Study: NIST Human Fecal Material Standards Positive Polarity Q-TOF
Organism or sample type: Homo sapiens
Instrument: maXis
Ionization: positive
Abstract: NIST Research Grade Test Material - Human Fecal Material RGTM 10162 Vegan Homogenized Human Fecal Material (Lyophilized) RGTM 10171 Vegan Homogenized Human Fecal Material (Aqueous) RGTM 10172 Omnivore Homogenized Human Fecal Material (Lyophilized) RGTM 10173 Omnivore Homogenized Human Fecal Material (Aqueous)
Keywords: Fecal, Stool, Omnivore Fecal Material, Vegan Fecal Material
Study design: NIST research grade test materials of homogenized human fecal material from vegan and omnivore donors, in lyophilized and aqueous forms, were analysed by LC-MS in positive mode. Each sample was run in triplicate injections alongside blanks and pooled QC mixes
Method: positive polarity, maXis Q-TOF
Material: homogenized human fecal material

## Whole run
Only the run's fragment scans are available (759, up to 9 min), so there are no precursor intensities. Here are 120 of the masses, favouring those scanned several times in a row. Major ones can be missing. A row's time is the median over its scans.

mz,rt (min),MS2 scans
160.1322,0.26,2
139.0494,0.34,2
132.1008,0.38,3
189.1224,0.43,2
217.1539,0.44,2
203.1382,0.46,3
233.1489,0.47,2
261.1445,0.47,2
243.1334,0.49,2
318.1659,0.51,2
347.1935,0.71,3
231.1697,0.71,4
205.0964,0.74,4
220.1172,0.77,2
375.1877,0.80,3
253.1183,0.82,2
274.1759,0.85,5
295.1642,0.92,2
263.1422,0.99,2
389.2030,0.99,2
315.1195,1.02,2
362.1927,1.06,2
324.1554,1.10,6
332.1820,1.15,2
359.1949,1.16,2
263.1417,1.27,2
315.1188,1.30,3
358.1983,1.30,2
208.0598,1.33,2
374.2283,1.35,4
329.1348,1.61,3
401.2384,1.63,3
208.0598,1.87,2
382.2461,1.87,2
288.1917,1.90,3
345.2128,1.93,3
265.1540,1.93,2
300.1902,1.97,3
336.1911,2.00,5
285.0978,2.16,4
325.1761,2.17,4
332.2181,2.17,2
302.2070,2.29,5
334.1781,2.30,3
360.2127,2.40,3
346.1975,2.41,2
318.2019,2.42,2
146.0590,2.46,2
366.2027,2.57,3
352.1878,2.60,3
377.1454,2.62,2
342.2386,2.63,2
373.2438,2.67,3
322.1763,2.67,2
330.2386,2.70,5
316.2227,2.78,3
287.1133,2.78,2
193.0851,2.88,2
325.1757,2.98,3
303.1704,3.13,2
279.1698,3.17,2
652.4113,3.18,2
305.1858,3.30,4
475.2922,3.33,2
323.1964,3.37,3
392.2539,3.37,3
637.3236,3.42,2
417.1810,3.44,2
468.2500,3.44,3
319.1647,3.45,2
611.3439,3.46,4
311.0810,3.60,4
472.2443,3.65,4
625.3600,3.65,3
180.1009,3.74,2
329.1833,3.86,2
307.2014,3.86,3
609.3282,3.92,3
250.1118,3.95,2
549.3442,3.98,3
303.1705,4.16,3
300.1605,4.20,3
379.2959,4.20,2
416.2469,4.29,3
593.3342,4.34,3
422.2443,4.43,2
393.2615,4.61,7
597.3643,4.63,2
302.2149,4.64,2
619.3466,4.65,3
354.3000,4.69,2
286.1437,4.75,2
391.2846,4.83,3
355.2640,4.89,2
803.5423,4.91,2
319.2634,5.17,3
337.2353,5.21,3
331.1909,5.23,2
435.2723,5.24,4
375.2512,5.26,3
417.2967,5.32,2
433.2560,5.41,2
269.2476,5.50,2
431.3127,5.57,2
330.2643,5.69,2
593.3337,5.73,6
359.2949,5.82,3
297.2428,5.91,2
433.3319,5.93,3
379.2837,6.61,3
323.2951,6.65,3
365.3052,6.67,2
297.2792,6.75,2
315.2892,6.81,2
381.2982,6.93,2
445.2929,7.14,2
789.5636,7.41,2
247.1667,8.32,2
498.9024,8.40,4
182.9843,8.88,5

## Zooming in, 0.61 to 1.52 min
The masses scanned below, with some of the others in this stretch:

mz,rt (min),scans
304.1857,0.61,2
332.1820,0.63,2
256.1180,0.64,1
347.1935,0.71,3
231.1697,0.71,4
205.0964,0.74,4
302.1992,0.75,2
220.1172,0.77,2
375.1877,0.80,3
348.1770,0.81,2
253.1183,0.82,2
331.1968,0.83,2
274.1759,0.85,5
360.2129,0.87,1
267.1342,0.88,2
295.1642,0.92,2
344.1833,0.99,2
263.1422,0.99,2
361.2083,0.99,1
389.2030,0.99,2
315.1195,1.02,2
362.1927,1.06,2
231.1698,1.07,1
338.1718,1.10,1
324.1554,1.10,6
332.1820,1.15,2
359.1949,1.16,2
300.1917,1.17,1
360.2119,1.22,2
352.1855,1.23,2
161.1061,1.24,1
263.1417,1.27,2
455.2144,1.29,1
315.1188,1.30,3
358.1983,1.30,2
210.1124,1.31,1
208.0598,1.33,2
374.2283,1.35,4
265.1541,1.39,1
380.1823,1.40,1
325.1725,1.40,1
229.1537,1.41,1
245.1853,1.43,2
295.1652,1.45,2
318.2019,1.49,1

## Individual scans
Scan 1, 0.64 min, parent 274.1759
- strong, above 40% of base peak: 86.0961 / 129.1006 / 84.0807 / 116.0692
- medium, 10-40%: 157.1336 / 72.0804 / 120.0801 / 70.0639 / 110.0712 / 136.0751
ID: Best ion formula, uncertain: C12H24N3O4+.
Possible structures for C12H23N3O4 [M+H]+ (probability): Gly-Val-Val, CC(C)C(NC(=O)C(NC(=O)CN)C(C)C)C(=O)O 14%; Ala-Ile-Ala, CCC(C)C(NC(=O)C(C)N)C(=O)NC(C)C(=O)O 6%; CCC(C)C(NC(=O)C(C)(C)NC(=O)CN)C(=O)O (in silico) 3%; other 77%
Annotated peaks: 157.1336 C8H17N2O+; 136.0751 C8H10NO+; 129.1006 C6H13N2O+; 116.0692 C5H10NO2+; 110.0712 C5H8N3+; 86.0961 C5H12N+; 84.0807 C5H10N+; 72.0804 C4H10N+; 70.0639 C4H8N+

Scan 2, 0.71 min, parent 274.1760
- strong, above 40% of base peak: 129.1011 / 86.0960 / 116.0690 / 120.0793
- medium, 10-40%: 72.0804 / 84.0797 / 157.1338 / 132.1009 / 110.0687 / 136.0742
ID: C12H24N3O4+; most likely C12H23N3O4 as [M+H]+. No structure assigned.
Annotated peaks: 136.0742 C8H10NO+; 132.1009 C6H14NO2+; 129.1011 C6H13N2O+; 116.0690 C5H10NO2+; 86.0960 C5H12N+; 84.0797 C5H10N+; 72.0804 C4H10N+

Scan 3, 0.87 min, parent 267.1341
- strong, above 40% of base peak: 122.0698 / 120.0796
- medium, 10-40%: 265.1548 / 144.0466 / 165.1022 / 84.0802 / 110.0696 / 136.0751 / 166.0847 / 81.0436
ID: Best ion formula, uncertain: C13H19N2O4+.

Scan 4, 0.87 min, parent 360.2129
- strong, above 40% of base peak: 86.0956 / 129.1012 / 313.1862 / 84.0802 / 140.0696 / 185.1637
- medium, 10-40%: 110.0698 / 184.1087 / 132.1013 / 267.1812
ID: Best ion formula, uncertain: C16H30N3O6+.
Possible structures for C16H29N3O6 [M+H]+ (probability): Leu-Val-Glu, CC(C)CC(N)C(=O)NC(C(=O)NC(CCC(=O)O)C(=O)O)C(C)C 7%; Glu-Ile-Val, CCC(C)C(NC(=O)C(N)CCC(=O)O)C(=O)NC(C(=O)O)C(C)C 4%; Leu-Glu-Val, CC(C)CC(N)C(=O)NC(CCC(=O)O)C(=O)NC(C(=O)O)C(C)C 4%; Val-Leu-Glu, CC(C)CC(NC(=O)C(N)C(C)C)C(=O)NC(CCC(=O)O)C(=O)O 4%; Val-Ile-Glu, CCC(C)C(NC(=O)C(N)C(C)C)C(=O)NC(CCC(=O)O)C(=O)O 4%; other 77%
Annotated peaks: 267.1812 C15H25NO3+•; 185.1637 C10H21N2O+; 140.0696 C7H10NO2+; 132.1013 C6H14NO2+; 129.1012 C6H13N2O+; 110.0698 C5H8N3+; 86.0956 C5H12N+; 84.0802 C5H10N+

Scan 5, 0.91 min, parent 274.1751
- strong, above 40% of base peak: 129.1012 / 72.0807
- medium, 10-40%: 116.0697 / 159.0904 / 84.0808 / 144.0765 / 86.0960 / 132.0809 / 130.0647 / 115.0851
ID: C12H24N3O4+; most likely C12H23N3O4 as [M+H]+. No structure assigned. This scan alone may not settle the call.
Possible structures for C12H23N3O4 [M+H]+ (probability): Gly-Val-Val, CC(C)C(NC(=O)C(NC(=O)CN)C(C)C)C(=O)O 14%; other 86%
Annotated peaks: 159.0904 C10H11N2+; 144.0765 C5H10N3O2+; 132.0809 C9H10N+; 130.0647 C9H8N+; 129.1012 C6H13N2O+; 116.0697 C5H10NO2+; 115.0851 C5H11N2O+; 86.0960 C5H12N+; 84.0808 C5H10N+; 72.0807 C4H10N+

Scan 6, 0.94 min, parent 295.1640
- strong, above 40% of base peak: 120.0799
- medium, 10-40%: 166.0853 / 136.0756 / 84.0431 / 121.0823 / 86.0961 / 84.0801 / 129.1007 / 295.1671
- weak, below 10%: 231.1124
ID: C15H23N2O4+; most likely C15H22N2O4 as [M+H]+. No structure assigned.
Possible structures for C15H22N2O4 [M+H]+ (probability): 2-(6-aminohexanoylamino)-3-(4-hydroxyphenyl)propanoic acid, NCCCCCC(=O)NC(Cc1ccc(O)cc1)C(=O)O 14%; H-Leu-Tyr-OH, CC(C)CC(N)C(=O)NC(Cc1ccc(O)cc1)C(=O)O 13%; Ile-Tyr, CCC(C)C(N)C(=O)NC(Cc1ccc(O)cc1)C(=O)O 4%; other 69%
Annotated peaks: 231.1124 C13H15N2O2+; 166.0853 C9H12NO2+; 136.0756 C8H10NO+; 129.1007 C6H13N2O+; 86.0961 C5H12N+; 84.0801 C5H10N+; 84.0431 C4H6NO+

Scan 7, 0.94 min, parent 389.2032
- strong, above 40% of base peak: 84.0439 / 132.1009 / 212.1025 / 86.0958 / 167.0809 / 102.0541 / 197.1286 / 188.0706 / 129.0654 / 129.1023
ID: C16H29N4O7+; most likely C16H28N4O7 as [M+H]+. No structure assigned.
Possible structures for C16H28N4O7 [M+H]+ (probability): Gln-Glu-Ile, CCC(C)C(NC(=O)C(CCC(=O)O)NC(=O)C(N)CCC(N)=O)C(=O)O 6%; Glu-Gln-Ile, CCC(C)C(NC(=O)C(CCC(N)=O)NC(=O)C(N)CCC(=O)O)C(=O)O 4%; other 90%
Annotated peaks: 188.0706 C11H10NO2+; 167.0809 C8H11N2O2+; 132.1009 C6H14NO2+; 129.1023 C6H13N2O+; 129.0654 C5H9N2O2+; 102.0541 C4H8NO2+; 86.0958 C5H12N+; 84.0439 C4H6NO+

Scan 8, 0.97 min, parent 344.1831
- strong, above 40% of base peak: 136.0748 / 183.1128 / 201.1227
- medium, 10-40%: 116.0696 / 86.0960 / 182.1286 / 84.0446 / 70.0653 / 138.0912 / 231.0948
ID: Best ion formula, uncertain: C15H26N3O6+. Another ion of the same compound would help confirm this.
Annotated peaks: 231.0948 C9H15N2O5+; 201.1227 C9H17N2O3+; 183.1128 C9H15N2O2+; 138.0912 C8H12NO+; 136.0748 C8H10NO+; 116.0696 C5H10NO2+; 86.0960 C5H12N+; 84.0446 C4H6NO+; 70.0653 C4H8N+

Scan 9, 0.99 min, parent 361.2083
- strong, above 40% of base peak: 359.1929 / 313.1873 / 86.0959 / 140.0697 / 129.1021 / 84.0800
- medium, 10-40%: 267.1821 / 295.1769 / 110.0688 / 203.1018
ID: Best ion formula, uncertain: C15H29N4O6+. The call may need more than this one scan.
Possible structures for C15H28N4O6 [M+H]+ (probability): Leu-Gln-Thr, CC(C)CC(N)C(=O)NC(CCC(N)=O)C(=O)NC(C(=O)O)C(C)O 18%; Leu-Thr-Gln, CC(C)CC(N)C(=O)NC(C(=O)NC(CCC(N)=O)C(=O)O)C(C)O 3%; Ile-Gln-Thr, CCC(C)C(N)C(=O)NC(CCC(N)=O)C(=O)NC(C(=O)O)C(C)O 3%; other 76%
Annotated peaks: 203.1018 C8H15N2O4+; 140.0697 C7H10NO2+; 129.1021 C6H13N2O+; 86.0959 C5H12N+; 84.0800 C5H10N+

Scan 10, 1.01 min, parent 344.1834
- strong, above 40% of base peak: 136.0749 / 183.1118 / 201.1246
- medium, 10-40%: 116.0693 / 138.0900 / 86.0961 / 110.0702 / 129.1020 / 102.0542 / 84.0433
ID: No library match. Formula: undetermined. By mass alone: 129.1020 C6H13N2O+, 116.0693 C5H10NO2+, 102.0542 C4H8NO2+, 86.0961 C5H12N+, 84.0433 C4H6NO+.

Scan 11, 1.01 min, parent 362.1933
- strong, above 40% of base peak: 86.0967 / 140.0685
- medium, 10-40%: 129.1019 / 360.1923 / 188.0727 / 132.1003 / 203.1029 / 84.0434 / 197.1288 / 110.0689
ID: C15H28N3O7+; most likely C15H27N3O7 as [M+H]+. No structure assigned.
Annotated peaks: 140.0685 C7H10NO2+; 132.1003 C6H14NO2+; 129.1019 C6H13N2O+; 86.0967 C5H12N+; 84.0434 C4H6NO+

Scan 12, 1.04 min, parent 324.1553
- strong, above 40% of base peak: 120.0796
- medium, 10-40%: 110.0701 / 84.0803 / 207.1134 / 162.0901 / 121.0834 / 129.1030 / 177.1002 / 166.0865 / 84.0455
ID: C15H22N3O5+; most likely C15H21N3O5 as [M+H]+. No structure assigned. This scan alone may not settle the call.
Possible structures for C15H21N3O5 [M+H]+ (probability): Ser-Phe-Ala, CC(NC(=O)C(Cc1ccccc1)NC(=O)C(N)CO)C(=O)O 6%; Ser-Ala-Phe, CC(NC(=O)C(N)CO)C(=O)NC(Cc1ccccc1)C(=O)O 5%; other 89%
Annotated peaks: 177.1002 C10H13N2O+; 162.0901 C10H12NO+; 110.0701 C5H8N3+; 84.0803 C5H10N+

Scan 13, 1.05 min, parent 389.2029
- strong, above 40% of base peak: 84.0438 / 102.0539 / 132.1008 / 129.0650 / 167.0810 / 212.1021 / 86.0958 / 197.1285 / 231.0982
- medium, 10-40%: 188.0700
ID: Tentatively Glu-Gln-Leu, CC(C)CC(NC(=O)C(CCC(N)=O)NC(=O)C(N)CCC(=O)O)C(=O)O or a related isomer (C16H28N4O7, [M+H]+).
Possible structures for C16H28N4O7 [M+H]+ (probability): Glu-Gln-Leu, CC(C)CC(NC(=O)C(CCC(N)=O)NC(=O)C(N)CCC(=O)O)C(=O)O 18%; Gln-Glu-Ile, CCC(C)C(NC(=O)C(CCC(=O)O)NC(=O)C(N)CCC(N)=O)C(=O)O 6%; Gln-Glu-Leu, CC(C)CC(NC(=O)C(CCC(=O)O)NC(=O)C(N)CCC(N)=O)C(=O)O 5%; Glu-Gln-Ile, CCC(C)C(NC(=O)C(CCC(N)=O)NC(=O)C(N)CCC(=O)O)C(=O)O 4%; other 67%
Annotated peaks: 231.0982 C14H15O3+; 212.1021 C9H14N3O3+; 197.1285 C10H17N2O2+; 188.0700 C11H10NO2+; 167.0810 C8H11N2O2+; 132.1008 C6H14NO2+; 129.0650 C5H9N2O2+; 102.0539 C4H8NO2+; 86.0958 C5H12N+; 84.0438 C4H6NO+

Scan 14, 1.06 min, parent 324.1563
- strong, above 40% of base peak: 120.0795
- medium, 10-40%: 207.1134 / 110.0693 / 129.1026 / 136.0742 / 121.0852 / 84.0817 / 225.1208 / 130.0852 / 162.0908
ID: C15H22N3O5+; most likely C15H21N3O5 as [M+H]+. No structure assigned. This scan alone may not settle the call.
Possible structures for C15H21N3O5 [M+H]+ (probability): Ser-Phe-Ala, CC(NC(=O)C(Cc1ccccc1)NC(=O)C(N)CO)C(=O)O 6%; Ser-Ala-Phe, CC(NC(=O)C(N)CO)C(=O)NC(Cc1ccccc1)C(=O)O 5%; other 89%
Annotated peaks: 225.1208 C11H17N2O3+; 162.0908 C10H12NO+; 136.0742 C8H10NO+; 130.0852 C6H12NO2+; 110.0693 C5H8N3+

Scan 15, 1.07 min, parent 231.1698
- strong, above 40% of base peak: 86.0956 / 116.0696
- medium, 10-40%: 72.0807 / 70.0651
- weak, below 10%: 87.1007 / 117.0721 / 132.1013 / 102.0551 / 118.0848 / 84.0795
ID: Tentatively H-Ile-Val-OH, CCC(C)C(N)C(=O)NC(C(=O)O)C(C)C or a related isomer (C11H22N2O3, [M+H]+).
Possible structures for C11H22N2O3 [M+H]+ (probability): H-Ile-Val-OH, CCC(C)C(N)C(=O)NC(C(=O)O)C(C)C 11%; Leucylvaline, CC(C)CC(N)C(=O)NC(C(=O)O)C(C)C 9%; other 80%
Annotated peaks: 132.1013 C6H14NO2+; 116.0696 C5H10NO2+; 86.0956 C5H12N+; 72.0807 C4H10N+; 70.0651 C4H8N+

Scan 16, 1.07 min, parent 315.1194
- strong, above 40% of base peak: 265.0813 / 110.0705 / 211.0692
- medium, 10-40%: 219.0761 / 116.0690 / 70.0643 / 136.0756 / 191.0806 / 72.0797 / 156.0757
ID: Best ion formula, uncertain: C13H19N2O7+.
Possible structures for C13H18N2O7 [M+H]+ (probability): COC1=C(NC(CO)C(=O)O)CC(CO)=CC1=NCC(=O)O 8%; COC(=O)NN1C(C)=C(C(=O)OC)C2(CCOC2=O)C1(C)O 3%; other 89%
Annotated peaks: 265.0813 C12H13N2O5+; 219.0761 C11H11N2O3+; 211.0692 C9H11N2O4+; 191.0806 C10H11N2O2+; 136.0756 C8H10NO+; 116.0690 C5H10NO2+; 72.0797 C4H10N+; 70.0643 C4H8N+

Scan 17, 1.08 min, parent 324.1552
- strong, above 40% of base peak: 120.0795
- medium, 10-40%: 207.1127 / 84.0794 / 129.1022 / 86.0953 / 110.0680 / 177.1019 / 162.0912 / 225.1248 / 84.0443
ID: C15H22N3O5+; most likely C15H21N3O5 as [M+H]+. No structure assigned.
Possible structures for C15H21N3O5 [M+H]+ (probability): Ser-Phe-Ala, CC(NC(=O)C(Cc1ccccc1)NC(=O)C(N)CO)C(=O)O 6%; Ser-Ala-Phe, CC(NC(=O)C(N)CO)C(=O)NC(Cc1ccccc1)C(=O)O 5%; other 89%
Annotated peaks: 225.1248 C14H15N3+•; 207.1127 C11H15N2O2+; 177.1019 C10H13N2O+; 162.0912 C10H12NO+; 129.1022 C6H13N2O+; 86.0953 C5H12N+; 84.0794 C5H10N+; 84.0443 C4H6NO+

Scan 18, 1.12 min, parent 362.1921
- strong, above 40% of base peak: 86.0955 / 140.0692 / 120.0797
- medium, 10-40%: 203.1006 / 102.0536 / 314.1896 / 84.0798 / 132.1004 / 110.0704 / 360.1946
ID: C15H28N3O7+; most likely C15H27N3O7 as [M+H]+. No structure assigned.
Annotated peaks: 203.1006 C8H15N2O4+; 140.0692 C7H10NO2+; 132.1004 C6H14NO2+; 110.0704 C5H8N3+; 102.0536 C4H8NO2+; 86.0955 C5H12N+; 84.0798 C5H10N+

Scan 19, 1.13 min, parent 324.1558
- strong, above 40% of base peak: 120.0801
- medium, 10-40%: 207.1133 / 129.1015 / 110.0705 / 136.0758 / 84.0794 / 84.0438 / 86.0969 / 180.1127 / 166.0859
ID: C15H22N3O5+; most likely C15H21N3O5 as [M+H]+. No structure assigned. This scan alone may not settle the call.
Possible structures for C15H21N3O5 [M+H]+ (probability): Ser-Phe-Ala, CC(NC(=O)C(Cc1ccccc1)NC(=O)C(N)CO)C(=O)O 6%; Ser-Ala-Phe, CC(NC(=O)C(N)CO)C(=O)NC(Cc1ccccc1)C(=O)O 5%; other 89%
Annotated peaks: 180.1127 C9H14N3O+; 166.0859 C9H12NO2+; 136.0758 C8H10NO+; 129.1015 C6H13N2O+; 110.0705 C5H8N3+; 86.0969 C5H12N+; 84.0794 C5H10N+; 84.0438 C4H6NO+

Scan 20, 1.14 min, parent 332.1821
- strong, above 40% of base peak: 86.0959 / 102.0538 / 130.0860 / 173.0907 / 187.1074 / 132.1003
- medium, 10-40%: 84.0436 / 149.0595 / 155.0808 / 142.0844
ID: C14H26N3O6+; most likely C14H25N3O6 as [M+H]+. No structure assigned.
Possible structures for C14H25N3O6 [M+H]+ (probability): Glu-Ala-Ile, CCC(C)C(NC(=O)C(C)NC(=O)C(N)CCC(=O)O)C(=O)O 8%; Glu-Ala-Leu, CC(C)CC(NC(=O)C(C)NC(=O)C(N)CCC(=O)O)C(=O)O 3%; other 89%
Annotated peaks: 187.1074 C8H15N2O3+; 173.0907 C7H13N2O3+; 155.0808 C7H11N2O2+; 149.0595 C9H9O2+; 142.0844 C7H12NO2+; 132.1003 C6H14NO2+; 130.0860 C6H12NO2+; 102.0538 C4H8NO2+; 86.0959 C5H12N+; 84.0436 C4H6NO+

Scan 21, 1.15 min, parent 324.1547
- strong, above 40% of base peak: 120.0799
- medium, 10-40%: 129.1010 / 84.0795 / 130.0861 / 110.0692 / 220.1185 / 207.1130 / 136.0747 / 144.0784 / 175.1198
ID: C15H22N3O5+; most likely C15H21N3O5 as [M+H]+. No structure assigned. This scan alone may not settle the call.
Possible structures for C15H21N3O5 [M+H]+ (probability): Ser-Phe-Ala, CC(NC(=O)C(Cc1ccccc1)NC(=O)C(N)CO)C(=O)O 6%; Ser-Ala-Phe, CC(NC(=O)C(N)CO)C(=O)NC(Cc1ccccc1)C(=O)O 5%; other 89%
Annotated peaks: 220.1185 C12H16N2O2+•; 136.0747 C8H10NO+; 130.0861 C6H12NO2+; 129.1010 C6H13N2O+; 84.0795 C5H10N+

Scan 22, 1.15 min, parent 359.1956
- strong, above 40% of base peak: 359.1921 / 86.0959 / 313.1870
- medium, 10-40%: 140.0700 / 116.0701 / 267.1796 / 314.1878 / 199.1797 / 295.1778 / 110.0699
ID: Ion C20H27N2O4+; neutral C20H26N2O4, RDBE 9; structure open.
Annotated peaks: 359.1921 C20H27N2O4+ precursor; 313.1870 C19H25N2O2+; 295.1778 C19H23N2O+; 140.0700 C7H10NO2+; 116.0701 C5H10NO2+; 86.0959 C5H12N+

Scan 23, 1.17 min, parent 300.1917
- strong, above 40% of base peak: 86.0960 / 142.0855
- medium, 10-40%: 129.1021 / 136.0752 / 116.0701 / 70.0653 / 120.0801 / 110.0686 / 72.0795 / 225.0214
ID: Best ion formula, uncertain: C14H26N3O4+. The call may need more than this one scan.
Annotated peaks: 142.0855 C7H12NO2+; 136.0752 C8H10NO+; 129.1021 C6H13N2O+; 116.0701 C5H10NO2+; 86.0960 C5H12N+; 72.0795 C4H10N+; 70.0653 C4H8N+

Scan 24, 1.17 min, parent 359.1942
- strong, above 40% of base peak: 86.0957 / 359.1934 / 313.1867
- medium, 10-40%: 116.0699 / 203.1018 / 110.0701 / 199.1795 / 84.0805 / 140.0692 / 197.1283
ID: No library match. Tentative formulas, best first: C20H27N2O4+, score 0.44. Mass differences fit CH2O2 to 313.1867. By mass alone: 116.0699 C5H10NO2+, 86.0957 C5H12N+, 84.0805 C5H10N+.

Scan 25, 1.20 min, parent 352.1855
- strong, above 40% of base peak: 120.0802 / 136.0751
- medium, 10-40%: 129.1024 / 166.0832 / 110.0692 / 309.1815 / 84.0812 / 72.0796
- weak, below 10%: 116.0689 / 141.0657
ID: C17H26N3O5+; most likely C17H25N3O5 as [M+H]+. No structure assigned.
Annotated peaks: 141.0657 C6H9N2O2+; 136.0751 C8H10NO+; 129.1024 C6H13N2O+; 116.0689 C5H10NO2+; 84.0812 C5H10N+; 72.0796 C4H10N+

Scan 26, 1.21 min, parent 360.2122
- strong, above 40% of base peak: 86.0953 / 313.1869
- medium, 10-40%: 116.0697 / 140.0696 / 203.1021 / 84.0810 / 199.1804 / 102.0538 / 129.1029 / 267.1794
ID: C16H30N3O6+; most likely C16H29N3O6 as [M+H]+. No structure assigned.
Annotated peaks: 267.1794 C12H27O6+; 203.1021 C8H15N2O4+; 199.1804 C11H23N2O+; 140.0696 C7H10NO2+; 116.0697 C5H10NO2+; 102.0538 C4H8NO2+; 86.0953 C5H12N+; 84.0810 C5H10N+

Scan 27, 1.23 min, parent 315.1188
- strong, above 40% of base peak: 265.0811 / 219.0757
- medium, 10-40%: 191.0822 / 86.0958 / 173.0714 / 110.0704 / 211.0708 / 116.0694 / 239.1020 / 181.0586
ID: C13H19N2O7+; most likely C13H18N2O7 as [M+H]+. No structure assigned. Likely class: Carboxylic acids and derivatives.
Annotated peaks: 265.0811 C12H13N2O5+; 239.1020 C11H15N2O4+; 219.0757 C11H11N2O3+; 211.0708 C9H11N2O4+; 181.0586 C8H9N2O3+; 116.0694 C5H10NO2+; 86.0958 C5H12N+

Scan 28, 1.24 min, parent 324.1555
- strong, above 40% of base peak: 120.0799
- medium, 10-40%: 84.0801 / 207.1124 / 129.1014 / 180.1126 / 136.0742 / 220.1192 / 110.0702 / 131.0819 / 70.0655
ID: Tentatively Ser-Ala-Phe, CC(NC(=O)C(N)CO)C(=O)NC(Cc1ccccc1)C(=O)O or a related isomer (C15H21N3O5, [M+H]+). This scan alone may not settle the call.
Possible structures for C15H21N3O5 [M+H]+ (probability): Ser-Ala-Phe, CC(NC(=O)C(N)CO)C(=O)NC(Cc1ccccc1)C(=O)O 11%; Ala-Ser-Phe, CC(N)C(=O)NC(CO)C(=O)NC(Cc1ccccc1)C(=O)O 5%; other 84%
Annotated peaks: 220.1192 C12H16N2O2+•; 207.1124 C11H15N2O2+; 180.1126 C9H14N3O+; 136.0742 C8H10NO+; 129.1014 C6H13N2O+; 110.0702 C5H8N3+; 84.0801 C5H10N+; 70.0655 C4H8N+

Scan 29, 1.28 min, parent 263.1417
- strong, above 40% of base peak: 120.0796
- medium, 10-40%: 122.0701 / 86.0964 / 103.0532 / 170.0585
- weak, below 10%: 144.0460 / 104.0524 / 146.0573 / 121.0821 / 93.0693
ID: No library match. Tentative formulas, best first: C11H23N2O3S+, score 0.17. By mass alone: 103.0532 C8H7+, 93.0693 C7H9+, 86.0964 C5H12N+.

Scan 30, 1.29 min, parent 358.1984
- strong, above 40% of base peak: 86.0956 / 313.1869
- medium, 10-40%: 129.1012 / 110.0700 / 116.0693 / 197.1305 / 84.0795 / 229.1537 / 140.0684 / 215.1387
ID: C16H28N3O6+; most likely C16H27N3O6 as [M+H]+. No structure assigned.
Annotated peaks: 229.1537 C11H21N2O3+; 215.1387 C10H19N2O3+; 197.1305 C15H17+; 140.0684 C7H10NO2+; 129.1012 C6H13N2O+; 116.0693 C5H10NO2+; 110.0700 C5H8N3+; 86.0956 C5H12N+; 84.0795 C5H10N+

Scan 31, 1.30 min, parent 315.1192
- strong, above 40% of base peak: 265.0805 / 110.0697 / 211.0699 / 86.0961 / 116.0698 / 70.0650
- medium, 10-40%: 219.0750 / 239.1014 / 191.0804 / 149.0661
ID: C13H19N2O7+; most likely C13H18N2O7 as [M+H]+. No structure assigned.
Annotated peaks: 265.0805 C12H13N2O5+; 239.1014 C11H15N2O4+; 219.0750 C11H11N2O3+; 211.0699 C9H11N2O4+; 191.0804 C10H11N2O2+; 116.0698 C5H10NO2+; 86.0961 C5H12N+; 70.0650 C4H8N+

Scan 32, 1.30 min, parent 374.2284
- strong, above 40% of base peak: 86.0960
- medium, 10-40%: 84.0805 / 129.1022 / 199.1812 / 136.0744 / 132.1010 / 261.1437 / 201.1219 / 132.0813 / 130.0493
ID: C17H32N3O6+; most likely C17H31N3O6 as [M+H]+. No structure assigned.
Possible structures for C17H31N3O6 [M+H]+ (probability): Leu-Leu-Glu, CC(C)CC(N)C(=O)NC(CC(C)C)C(=O)NC(CCC(=O)O)C(=O)O 9%; Leu-Ile-Glu, CCC(C)C(NC(=O)C(N)CC(C)C)C(=O)NC(CCC(=O)O)C(=O)O 5%; Ile-Leu-Glu, CCC(C)C(N)C(=O)NC(CC(C)C)C(=O)NC(CCC(=O)O)C(=O)O 5%; Ile-Ile-Glu, CCC(C)C(N)C(=O)NC(C(=O)NC(CCC(=O)O)C(=O)O)C(C)CC 5%; Ile-Glu-Ile, CCC(C)C(N)C(=O)NC(CCC(=O)O)C(=O)NC(C(=O)O)C(C)CC 4%; other 72%
Annotated peaks: 261.1437 C11H21N2O5+; 201.1219 C9H17N2O3+; 136.0744 C8H10NO+; 132.1010 C6H14NO2+; 130.0493 C5H8NO3+; 129.1022 C6H13N2O+; 86.0960 C5H12N+; 84.0805 C5H10N+

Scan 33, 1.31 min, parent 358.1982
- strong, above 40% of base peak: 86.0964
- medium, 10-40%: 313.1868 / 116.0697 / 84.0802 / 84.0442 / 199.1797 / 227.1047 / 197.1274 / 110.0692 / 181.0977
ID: C16H28N3O6+; most likely C16H27N3O6 as [M+H]+. No structure assigned. This scan alone may not settle the call.
Annotated peaks: 227.1047 C15H15O2+; 199.1797 C11H23N2O+; 197.1274 C10H17N2O2+; 116.0697 C5H10NO2+; 86.0964 C5H12N+; 84.0802 C5H10N+; 84.0442 C4H6NO+

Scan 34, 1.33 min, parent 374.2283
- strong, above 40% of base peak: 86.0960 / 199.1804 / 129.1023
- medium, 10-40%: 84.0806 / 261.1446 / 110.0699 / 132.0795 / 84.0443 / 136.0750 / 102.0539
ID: Best ion formula, uncertain: C17H32N3O6+.
Possible structures for C17H31N3O6 [M+H]+ (probability): Ile-Ile-Glu, CCC(C)C(N)C(=O)NC(C(=O)NC(CCC(=O)O)C(=O)O)C(C)CC 19%; Leu-Leu-Glu, CC(C)CC(N)C(=O)NC(CC(C)C)C(=O)NC(CCC(=O)O)C(=O)O 12%; Ile-Glu-Ile, CCC(C)C(N)C(=O)NC(CCC(=O)O)C(=O)NC(C(=O)O)C(C)CC 7%; Leu-Ile-Glu, CCC(C)C(NC(=O)C(N)CC(C)C)C(=O)NC(CCC(=O)O)C(=O)O 4%; Ile-Leu-Glu, CCC(C)C(N)C(=O)NC(CC(C)C)C(=O)NC(CCC(=O)O)C(=O)O 3%; other 55%
Annotated peaks: 199.1804 C11H23N2O+; 136.0750 C8H10NO+; 132.0795 C9H10N+; 129.1023 C6H13N2O+; 110.0699 C5H8N3+; 102.0539 C4H8NO2+; 86.0960 C5H12N+; 84.0806 C5H10N+; 84.0443 C4H6NO+

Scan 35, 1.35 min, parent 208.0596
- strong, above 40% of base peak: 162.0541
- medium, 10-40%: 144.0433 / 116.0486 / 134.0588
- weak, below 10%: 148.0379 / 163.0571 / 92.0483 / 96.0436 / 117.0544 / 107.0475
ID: C10H10NO4+; most likely C10H9NO4 as [M+H]+. No structure assigned.
Possible structures for C10H9NO4 [M+H]+ (probability): 2-(7-hydroxy-2-oxo-1,3-dihydroindol-3-yl)acetic acid, O=C(O)CC1C(=O)Nc2c(O)cccc21 14%; 2-(6-hydroxy-2-oxo-1,3-dihydroindol-3-yl)acetic acid, O=C(O)CC1C(=O)Nc2cc(O)ccc21 5%; 2-(5-hydroxy-2-oxo-1,3-dihydroindol-3-yl)acetic acid, O=C(O)CC1C(=O)Nc2ccc(O)cc21 (in silico) 3%; other 78%
Annotated peaks: 162.0541 C9H8NO2+; 148.0379 C8H6NO2+; 144.0433 C9H6NO+; 134.0588 C8H8NO+; 116.0486 C8H6N+; 92.0483 C6H6N+

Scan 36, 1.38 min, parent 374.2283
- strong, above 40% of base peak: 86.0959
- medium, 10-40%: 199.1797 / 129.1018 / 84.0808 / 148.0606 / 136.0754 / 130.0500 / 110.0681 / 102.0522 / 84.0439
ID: Best ion formula, uncertain: C17H32N3O6+.
Possible structures for C17H31N3O6 [M+H]+ (probability): Leu-Leu-Glu, CC(C)CC(N)C(=O)NC(CC(C)C)C(=O)NC(CCC(=O)O)C(=O)O 21%; Ile-Ile-Glu, CCC(C)C(N)C(=O)NC(C(=O)NC(CCC(=O)O)C(=O)O)C(C)CC 9%; Leu-Ile-Glu, CCC(C)C(NC(=O)C(N)CC(C)C)C(=O)NC(CCC(=O)O)C(=O)O 6%; Ile-Leu-Glu, CCC(C)C(N)C(=O)NC(CC(C)C)C(=O)NC(CCC(=O)O)C(=O)O 5%; Leu-Glu-Ile, CCC(C)C(NC(=O)C(CCC(=O)O)NC(=O)C(N)CC(C)C)C(=O)O 3%; other 56%
Annotated peaks: 199.1797 C11H23N2O+; 148.0606 C5H10NO4+; 136.0754 C8H10NO+; 130.0500 C5H8NO3+; 129.1018 C6H13N2O+; 86.0959 C5H12N+; 84.0808 C5H10N+; 84.0439 C4H6NO+

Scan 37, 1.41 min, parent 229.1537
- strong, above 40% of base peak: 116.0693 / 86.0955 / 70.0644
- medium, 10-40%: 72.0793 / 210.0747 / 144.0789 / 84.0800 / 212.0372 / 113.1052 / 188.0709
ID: Best ion formula, uncertain: C11H21N2O3+.
Annotated peaks: 144.0789 C10H10N+; 116.0693 C5H10NO2+; 86.0955 C5H12N+; 84.0800 C5H10N+; 72.0793 C4H10N+; 70.0644 C4H8N+

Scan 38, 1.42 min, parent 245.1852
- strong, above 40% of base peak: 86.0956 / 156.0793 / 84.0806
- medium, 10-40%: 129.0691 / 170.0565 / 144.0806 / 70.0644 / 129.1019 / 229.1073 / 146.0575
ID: C12H25N2O3+; most likely C12H24N2O3 as [M+H]+. No structure assigned.
Possible structures for C12H24N2O3 [M+H]+ (probability): Leucylleucine, CC(C)CC(N)C(=O)NC(CC(C)C)C(=O)O 7%; H-Leu-Ile-OH, CCC(C)C(NC(=O)C(N)CC(C)C)C(=O)O 4%; other 89%
Annotated peaks: 129.1019 C6H13N2O+; 129.0691 C10H9+; 86.0956 C5H12N+; 84.0806 C5H10N+; 70.0644 C4H8N+

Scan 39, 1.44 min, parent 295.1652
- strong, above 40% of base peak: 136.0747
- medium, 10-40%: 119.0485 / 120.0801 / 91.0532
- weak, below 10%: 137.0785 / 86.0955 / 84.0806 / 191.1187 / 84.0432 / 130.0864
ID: Formula C15H22N2O4, ion [M+H]+. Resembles H-Tyr-Leu-OH (CC(C)CC(NC(=O)C(N)Cc1ccc(O)cc1)C(=O)O) but not peak for peak; possibly an isomer. Alternative with the same formula: H-Tyr-Ile-OH (CCC(C)C(NC(=O)C(N)Cc1ccc(O)cc1)C(=O)O).
Annotated peaks: 136.0747 C8H10NO+; 130.0864 C6H12NO2+; 119.0485 C8H7O+; 91.0532 C7H7+; 86.0955 C5H12N+; 84.0806 C5H10N+; 84.0432 C4H6NO+

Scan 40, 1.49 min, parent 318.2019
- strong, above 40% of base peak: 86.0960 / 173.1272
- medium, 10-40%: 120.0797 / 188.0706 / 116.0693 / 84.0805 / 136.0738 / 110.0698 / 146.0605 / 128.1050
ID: C14H28N3O5+; most likely C14H27N3O5 as [M+H]+. No structure assigned. This scan alone may not settle the call.
Possible structures for C14H27N3O5 [M+H]+ (probability): Ser-Ile-Val, CCC(C)C(NC(=O)C(N)CO)C(=O)NC(C(=O)O)C(C)C 5%; Ser-Leu-Val, CC(C)CC(NC(=O)C(N)CO)C(=O)NC(C(=O)O)C(C)C 4%; Leu-Ser-Val, CC(C)CC(N)C(=O)NC(CO)C(=O)NC(C(=O)O)C(C)C 3%; other 88%
Annotated peaks: 173.1272 C8H17N2O2+; 136.0738 C8H10NO+; 128.1050 C7H14NO+; 116.0693 C5H10NO2+; 110.0698 C5H8N3+; 86.0960 C5H12N+; 84.0805 C5H10N+

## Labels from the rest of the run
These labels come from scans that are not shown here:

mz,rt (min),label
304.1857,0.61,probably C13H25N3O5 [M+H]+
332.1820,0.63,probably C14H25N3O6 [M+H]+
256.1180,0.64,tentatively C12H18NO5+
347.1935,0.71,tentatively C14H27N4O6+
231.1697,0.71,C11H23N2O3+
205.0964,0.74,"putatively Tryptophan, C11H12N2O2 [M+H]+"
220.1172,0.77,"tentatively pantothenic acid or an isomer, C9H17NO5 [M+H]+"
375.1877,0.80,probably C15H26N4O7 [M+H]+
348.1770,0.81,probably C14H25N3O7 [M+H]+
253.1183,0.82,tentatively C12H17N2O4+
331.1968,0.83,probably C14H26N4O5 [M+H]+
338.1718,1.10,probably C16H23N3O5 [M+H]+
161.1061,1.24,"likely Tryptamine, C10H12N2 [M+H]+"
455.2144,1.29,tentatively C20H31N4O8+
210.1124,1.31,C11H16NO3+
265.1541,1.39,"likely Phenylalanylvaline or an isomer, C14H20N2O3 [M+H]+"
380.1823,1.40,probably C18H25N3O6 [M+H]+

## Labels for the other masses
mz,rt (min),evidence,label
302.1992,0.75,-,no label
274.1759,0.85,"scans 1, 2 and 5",probably C12H23N3O4 [M+H]+
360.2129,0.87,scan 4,tentatively C16H30N3O6+
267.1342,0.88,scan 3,tentatively C13H19N2O4+
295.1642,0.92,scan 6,probably C15H22N2O4 [M+H]+
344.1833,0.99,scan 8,tentatively C15H26N3O6+
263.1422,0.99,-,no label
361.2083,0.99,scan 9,tentatively C15H29N4O6+
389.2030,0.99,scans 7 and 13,"tentatively Glu-Gln-Leu or an isomer, C16H28N4O7 [M+H]+"
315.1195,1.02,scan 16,tentatively C13H19N2O7+
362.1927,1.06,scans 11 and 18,probably C15H27N3O7 [M+H]+
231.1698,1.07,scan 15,"tentatively H-Ile-Val-OH or an isomer, C11H22N2O3 [M+H]+"
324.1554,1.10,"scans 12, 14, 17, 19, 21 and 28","tentatively Ser-Ala-Phe or an isomer, C15H21N3O5 [M+H]+"
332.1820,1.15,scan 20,probably C14H25N3O6 [M+H]+
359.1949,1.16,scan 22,C20H27N2O4+
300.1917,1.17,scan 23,tentatively C14H26N3O4+
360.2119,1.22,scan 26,probably C16H29N3O6 [M+H]+
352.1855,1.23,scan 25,probably C17H25N3O5 [M+H]+
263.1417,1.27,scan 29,no label
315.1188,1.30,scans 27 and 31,probably C13H18N2O7 [M+H]+
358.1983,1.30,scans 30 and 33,probably C16H27N3O6 [M+H]+
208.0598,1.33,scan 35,probably C10H9NO4 [M+H]+
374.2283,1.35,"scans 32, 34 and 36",probably C17H31N3O6 [M+H]+
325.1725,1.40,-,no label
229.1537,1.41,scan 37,tentatively C11H21N2O3+
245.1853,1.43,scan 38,probably C12H24N2O3 [M+H]+
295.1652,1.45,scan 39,"tentatively H-Tyr-Leu-OH or an isomer, C15H22N2O4 [M+H]+"
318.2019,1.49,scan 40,probably C14H27N3O5 [M+H]+